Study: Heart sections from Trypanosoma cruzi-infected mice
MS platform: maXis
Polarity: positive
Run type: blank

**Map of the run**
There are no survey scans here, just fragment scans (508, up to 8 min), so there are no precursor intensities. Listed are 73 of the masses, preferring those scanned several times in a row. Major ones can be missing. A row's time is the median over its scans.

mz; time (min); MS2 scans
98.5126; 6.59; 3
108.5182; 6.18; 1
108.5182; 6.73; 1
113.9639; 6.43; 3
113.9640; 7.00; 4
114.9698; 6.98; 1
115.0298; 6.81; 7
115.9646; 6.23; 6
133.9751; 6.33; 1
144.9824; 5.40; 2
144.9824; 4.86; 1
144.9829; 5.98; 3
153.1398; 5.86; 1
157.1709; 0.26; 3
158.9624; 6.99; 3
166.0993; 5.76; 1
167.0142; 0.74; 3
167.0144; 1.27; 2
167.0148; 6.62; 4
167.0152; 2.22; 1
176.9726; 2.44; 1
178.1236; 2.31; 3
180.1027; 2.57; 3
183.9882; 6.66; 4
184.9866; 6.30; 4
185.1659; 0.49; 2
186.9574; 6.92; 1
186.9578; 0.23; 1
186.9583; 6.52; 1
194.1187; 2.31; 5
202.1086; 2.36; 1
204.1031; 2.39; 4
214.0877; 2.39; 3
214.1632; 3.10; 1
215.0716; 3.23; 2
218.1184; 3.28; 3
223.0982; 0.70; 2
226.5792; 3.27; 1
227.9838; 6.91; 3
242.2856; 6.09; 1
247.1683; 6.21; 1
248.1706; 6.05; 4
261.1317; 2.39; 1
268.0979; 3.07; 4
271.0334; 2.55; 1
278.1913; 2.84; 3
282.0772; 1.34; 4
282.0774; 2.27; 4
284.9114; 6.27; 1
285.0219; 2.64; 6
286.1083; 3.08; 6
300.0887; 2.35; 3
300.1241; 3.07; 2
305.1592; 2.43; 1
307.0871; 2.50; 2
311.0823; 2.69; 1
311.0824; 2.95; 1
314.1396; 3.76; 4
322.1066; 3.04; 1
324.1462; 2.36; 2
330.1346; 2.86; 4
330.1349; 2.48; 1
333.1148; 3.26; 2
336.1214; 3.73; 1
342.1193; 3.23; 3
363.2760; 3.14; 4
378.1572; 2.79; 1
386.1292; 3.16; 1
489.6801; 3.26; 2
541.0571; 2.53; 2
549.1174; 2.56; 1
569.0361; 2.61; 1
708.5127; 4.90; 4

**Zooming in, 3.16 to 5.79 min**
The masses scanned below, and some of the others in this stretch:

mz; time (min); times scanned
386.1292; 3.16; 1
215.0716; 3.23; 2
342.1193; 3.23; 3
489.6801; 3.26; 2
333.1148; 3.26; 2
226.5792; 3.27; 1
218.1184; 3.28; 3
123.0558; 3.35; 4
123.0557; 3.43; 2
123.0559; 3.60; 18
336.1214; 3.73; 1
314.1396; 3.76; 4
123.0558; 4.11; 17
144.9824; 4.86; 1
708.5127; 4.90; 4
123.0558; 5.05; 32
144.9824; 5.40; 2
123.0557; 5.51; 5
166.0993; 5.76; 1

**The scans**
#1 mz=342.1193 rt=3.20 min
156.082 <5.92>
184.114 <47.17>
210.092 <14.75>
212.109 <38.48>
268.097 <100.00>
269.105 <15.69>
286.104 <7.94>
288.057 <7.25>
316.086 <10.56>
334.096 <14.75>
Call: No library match. Tentative formulas, best first: C15H20NO8+ 0.40; C16H24NO3S2+ 0.28. Low-mass fragments fit 156.082 C11H10N+.

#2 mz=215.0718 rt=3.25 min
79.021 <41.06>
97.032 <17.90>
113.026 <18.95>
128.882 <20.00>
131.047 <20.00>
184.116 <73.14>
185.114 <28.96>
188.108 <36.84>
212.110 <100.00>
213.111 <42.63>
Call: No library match. Formula: undetermined.

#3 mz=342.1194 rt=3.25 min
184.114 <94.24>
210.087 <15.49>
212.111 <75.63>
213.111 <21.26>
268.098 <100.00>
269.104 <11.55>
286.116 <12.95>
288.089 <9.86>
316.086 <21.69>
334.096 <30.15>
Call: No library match. Tentative formulas, best first: C12H24NO8S+ 0.11.

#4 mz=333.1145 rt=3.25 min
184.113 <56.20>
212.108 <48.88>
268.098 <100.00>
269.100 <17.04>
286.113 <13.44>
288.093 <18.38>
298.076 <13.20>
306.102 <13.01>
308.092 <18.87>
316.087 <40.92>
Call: Reads as metal adduct ion. Confidence 0.62.

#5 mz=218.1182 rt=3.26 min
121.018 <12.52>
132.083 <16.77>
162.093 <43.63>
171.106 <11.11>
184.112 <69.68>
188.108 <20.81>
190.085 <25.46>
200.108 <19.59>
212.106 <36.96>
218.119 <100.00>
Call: Composition C13H16NO2+; not identified further.

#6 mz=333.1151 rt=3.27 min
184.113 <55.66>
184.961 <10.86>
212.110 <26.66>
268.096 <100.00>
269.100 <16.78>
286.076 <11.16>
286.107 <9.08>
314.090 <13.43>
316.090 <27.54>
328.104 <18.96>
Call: Reads as metal adduct ion. Confidence 0.62.

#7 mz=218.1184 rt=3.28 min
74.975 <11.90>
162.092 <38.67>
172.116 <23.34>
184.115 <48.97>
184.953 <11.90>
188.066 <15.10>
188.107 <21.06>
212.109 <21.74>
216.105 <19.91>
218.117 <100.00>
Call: Ion formula probably C13H16NO2+.

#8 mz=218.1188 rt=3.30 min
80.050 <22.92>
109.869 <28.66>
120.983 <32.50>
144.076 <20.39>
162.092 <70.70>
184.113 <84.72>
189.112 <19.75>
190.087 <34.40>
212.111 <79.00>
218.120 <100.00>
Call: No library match. Formula: undetermined. Neutral losses: C2H4 to 190.087. Low-mass fragments fit 80.050 C5H6N+.

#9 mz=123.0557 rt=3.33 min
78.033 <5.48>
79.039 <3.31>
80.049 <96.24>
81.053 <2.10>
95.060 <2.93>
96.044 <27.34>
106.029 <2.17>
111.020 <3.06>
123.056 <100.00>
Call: [M+H]+ of C6H6N2O, probably Nicotinamide, NC(=O)c1cccnc1. Confidence 0.90. Likely class: Pyridines and derivatives.
Candidates for C6H6N2O [M+H]+, with the chance of each:
  Nicotinamide, NC(=O)c1cccnc1 90%
  not listed 10%
Assigned peaks:
  m/z 78.033 C5H4N+ loss of CH3NO
  m/z 80.049 C5H6N+ loss of HNCO
  m/z 96.044 C5H6NO+ loss of HCN
  m/z 123.056 C6H7N2O+ (precursor)

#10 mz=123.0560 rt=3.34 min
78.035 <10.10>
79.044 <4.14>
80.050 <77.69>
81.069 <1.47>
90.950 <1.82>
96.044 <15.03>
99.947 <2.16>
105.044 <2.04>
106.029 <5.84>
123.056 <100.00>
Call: [M+H]+ of C6H6N2O, probably Nicotinamide, NC(=O)c1cccnc1. Confidence 0.78. Likely class: Pyridines and derivatives. This scan alone may not settle the call.
Candidates for C6H6N2O [M+H]+, with the chance of each:
  Nicotinamide, NC(=O)c1cccnc1 78%
  not listed 22%
Assigned peaks:
  m/z 78.035 C5H4N+ loss of CH3NO
  m/z 80.050 C5H6N+ loss of HNCO
  m/z 96.044 C5H6NO+ loss of HCN
  m/z 106.029 C6H4NO+ loss of NH3
  m/z 123.056 C6H7N2O+ (precursor)

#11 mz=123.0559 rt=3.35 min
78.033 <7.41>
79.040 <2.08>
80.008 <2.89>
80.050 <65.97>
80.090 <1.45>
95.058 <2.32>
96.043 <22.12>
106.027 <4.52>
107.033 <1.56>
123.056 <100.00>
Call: [M+H]+ of C6H6N2O, probably Nicotinamide, NC(=O)c1cccnc1. Confidence 0.89. Likely class: Pyridines and derivatives.
Candidates for C6H6N2O [M+H]+, with the chance of each:
  Nicotinamide, NC(=O)c1cccnc1 89%
  not listed 11%
Assigned peaks:
  m/z 78.033 C5H4N+ loss of CH3NO
  m/z 80.050 C5H6N+ loss of HNCO
  m/z 96.043 C5H6NO+ loss of HCN
  m/z 123.056 C6H7N2O+ (precursor)

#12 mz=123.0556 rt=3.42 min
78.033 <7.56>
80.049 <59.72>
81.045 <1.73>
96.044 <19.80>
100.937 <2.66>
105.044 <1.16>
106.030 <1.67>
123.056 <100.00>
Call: [M+H]+ of C6H6N2O, probably Nicotinamide, NC(=O)c1cccnc1. Confidence 0.90. Likely class: Pyridines and derivatives.
Candidates for C6H6N2O [M+H]+, with the chance of each:
  Nicotinamide, NC(=O)c1cccnc1 90%
  not listed 10%
Assigned peaks:
  m/z 78.033 C5H4N+ loss of CH3NO
  m/z 80.049 C5H6N+ loss of HNCO
  m/z 96.044 C5H6NO+ loss of HCN
  m/z 123.056 C6H7N2O+ (precursor)

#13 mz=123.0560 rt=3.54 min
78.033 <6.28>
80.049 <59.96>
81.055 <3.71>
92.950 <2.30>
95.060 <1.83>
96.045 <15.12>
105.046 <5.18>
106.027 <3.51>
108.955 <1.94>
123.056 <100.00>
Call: [M+H]+ of C6H6N2O, probably Nicotinamide, NC(=O)c1cccnc1. Confidence 0.90. Likely class: Pyridines and derivatives.
Candidates for C6H6N2O [M+H]+, with the chance of each:
  Nicotinamide, NC(=O)c1cccnc1 90%
  not listed 10%
Assigned peaks:
  m/z 78.033 C5H4N+ loss of CH3NO
  m/z 80.049 C5H6N+ loss of HNCO
  m/z 96.045 C5H6NO+ loss of HCN
  m/z 105.046 C6H5N2+ loss of H2O
  m/z 106.027 C6H4NO+ loss of NH3
  m/z 123.056 C6H7N2O+ (precursor)

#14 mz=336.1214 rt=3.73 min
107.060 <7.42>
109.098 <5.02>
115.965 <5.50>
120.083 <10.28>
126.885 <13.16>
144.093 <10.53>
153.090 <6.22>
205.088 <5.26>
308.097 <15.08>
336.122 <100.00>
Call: Composition C18H19NNaO4+; not identified further. This ion alone may not settle the call.

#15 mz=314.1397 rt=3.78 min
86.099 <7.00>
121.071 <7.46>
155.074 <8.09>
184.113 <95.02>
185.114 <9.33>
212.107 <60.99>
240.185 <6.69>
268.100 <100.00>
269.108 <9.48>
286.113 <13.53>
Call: Composition C18H20NO4+; not identified further. This scan alone may not settle the call. Confidence 0.97.
Assigned peaks:
  m/z 184.113 C13H14N+ loss of C5H6O4
  m/z 212.107 C14H14NO+ loss of C4H6O3

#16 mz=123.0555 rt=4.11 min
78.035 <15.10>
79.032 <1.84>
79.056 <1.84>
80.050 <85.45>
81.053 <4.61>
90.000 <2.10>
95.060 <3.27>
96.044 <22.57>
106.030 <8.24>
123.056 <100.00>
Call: [M+H]+ of C6H6N2O, probably Nicotinamide, NC(=O)c1cccnc1. Confidence 0.90. Likely class: Pyridines and derivatives.
Candidates for C6H6N2O [M+H]+, with the chance of each:
  Nicotinamide, NC(=O)c1cccnc1 90%
  not listed 10%
Assigned peaks:
  m/z 78.035 C5H4N+ loss of CH3NO
  m/z 80.050 C5H6N+ loss of HNCO
  m/z 96.044 C5H6NO+ loss of HCN
  m/z 106.030 C6H4NO+ loss of NH3
  m/z 123.056 C6H7N2O+ (precursor)

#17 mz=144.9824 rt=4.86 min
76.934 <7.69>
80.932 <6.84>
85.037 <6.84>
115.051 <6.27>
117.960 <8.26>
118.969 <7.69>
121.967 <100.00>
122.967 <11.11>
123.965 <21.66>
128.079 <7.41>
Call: Reads as inorganic or metal-containing ion. Confidence 0.80.

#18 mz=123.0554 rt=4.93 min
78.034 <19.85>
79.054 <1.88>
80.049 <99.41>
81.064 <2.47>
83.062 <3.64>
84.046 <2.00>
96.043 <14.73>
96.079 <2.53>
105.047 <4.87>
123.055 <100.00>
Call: [M+H]+ of C6H6N2O, probably Nicotinamide, NC(=O)c1cccnc1. Confidence 0.89. Likely class: Pyridines and derivatives.
Candidates for C6H6N2O [M+H]+, with the chance of each:
  Nicotinamide, NC(=O)c1cccnc1 89%
  not listed 11%
Assigned peaks:
  m/z 78.034 C5H4N+ loss of CH3NO
  m/z 80.049 C5H6N+ loss of HNCO
  m/z 96.043 C5H6NO+ loss of HCN
  m/z 123.055 C6H7N2O+ (precursor)

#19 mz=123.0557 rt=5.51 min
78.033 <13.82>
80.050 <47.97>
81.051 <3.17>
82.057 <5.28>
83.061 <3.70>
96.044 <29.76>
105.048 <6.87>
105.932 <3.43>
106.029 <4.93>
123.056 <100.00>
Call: [M+H]+ of C6H6N2O, probably Nicotinamide, NC(=O)c1cccnc1. Confidence 0.89. Likely class: Pyridines and derivatives.
Candidates for C6H6N2O [M+H]+, with the chance of each:
  Nicotinamide, NC(=O)c1cccnc1 89%
  not listed 11%
Assigned peaks:
  m/z 78.033 C5H4N+ loss of CH3NO
  m/z 80.050 C5H6N+ loss of HNCO
  m/z 96.044 C5H6NO+ loss of HCN
  m/z 106.029 C6H4NO+ loss of NH3
  m/z 123.056 C6H7N2O+ (precursor)

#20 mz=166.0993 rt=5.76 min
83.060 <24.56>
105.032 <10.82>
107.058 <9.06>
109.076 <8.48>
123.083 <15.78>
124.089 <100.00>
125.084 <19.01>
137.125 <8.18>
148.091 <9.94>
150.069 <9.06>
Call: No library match. Tentative formulas, best first: C8H12N3O+ 0.48. Neutral losses: C2H2O to 124.089. Low-mass fragments fit 109.076 C6H9N2+.

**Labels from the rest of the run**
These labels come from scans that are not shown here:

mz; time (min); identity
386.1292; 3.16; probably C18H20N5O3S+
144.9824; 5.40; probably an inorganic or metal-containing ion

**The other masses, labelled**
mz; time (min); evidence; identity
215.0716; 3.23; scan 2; unassigned
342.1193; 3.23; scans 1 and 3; unassigned
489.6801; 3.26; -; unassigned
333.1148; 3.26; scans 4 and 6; probably a metal adduct ion
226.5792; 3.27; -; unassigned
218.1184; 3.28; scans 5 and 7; probably C13H16NO2+
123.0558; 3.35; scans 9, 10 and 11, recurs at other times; likely Nicotinamide, C6H6N2O [M+H]+ (perhaps background, or a peak's tail)
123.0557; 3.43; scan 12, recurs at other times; likely Nicotinamide, C6H6N2O [M+H]+ (perhaps background, or a peak's tail)
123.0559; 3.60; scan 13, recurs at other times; likely Nicotinamide, C6H6N2O [M+H]+ (perhaps background, or a peak's tail)
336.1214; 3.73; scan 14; probably C18H19NNaO4+
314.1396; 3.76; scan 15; probably C18H20NO4+
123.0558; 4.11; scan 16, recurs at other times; likely Nicotinamide, C6H6N2O [M+H]+ (perhaps background, or a peak's tail)
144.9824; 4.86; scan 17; probably an inorganic or metal-containing ion
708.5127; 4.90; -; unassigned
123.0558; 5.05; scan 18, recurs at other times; likely Nicotinamide, C6H6N2O [M+H]+ (perhaps background, or a peak's tail)
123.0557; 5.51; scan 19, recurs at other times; likely Nicotinamide, C6H6N2O [M+H]+ (perhaps background, or a peak's tail)
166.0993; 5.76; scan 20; unassigned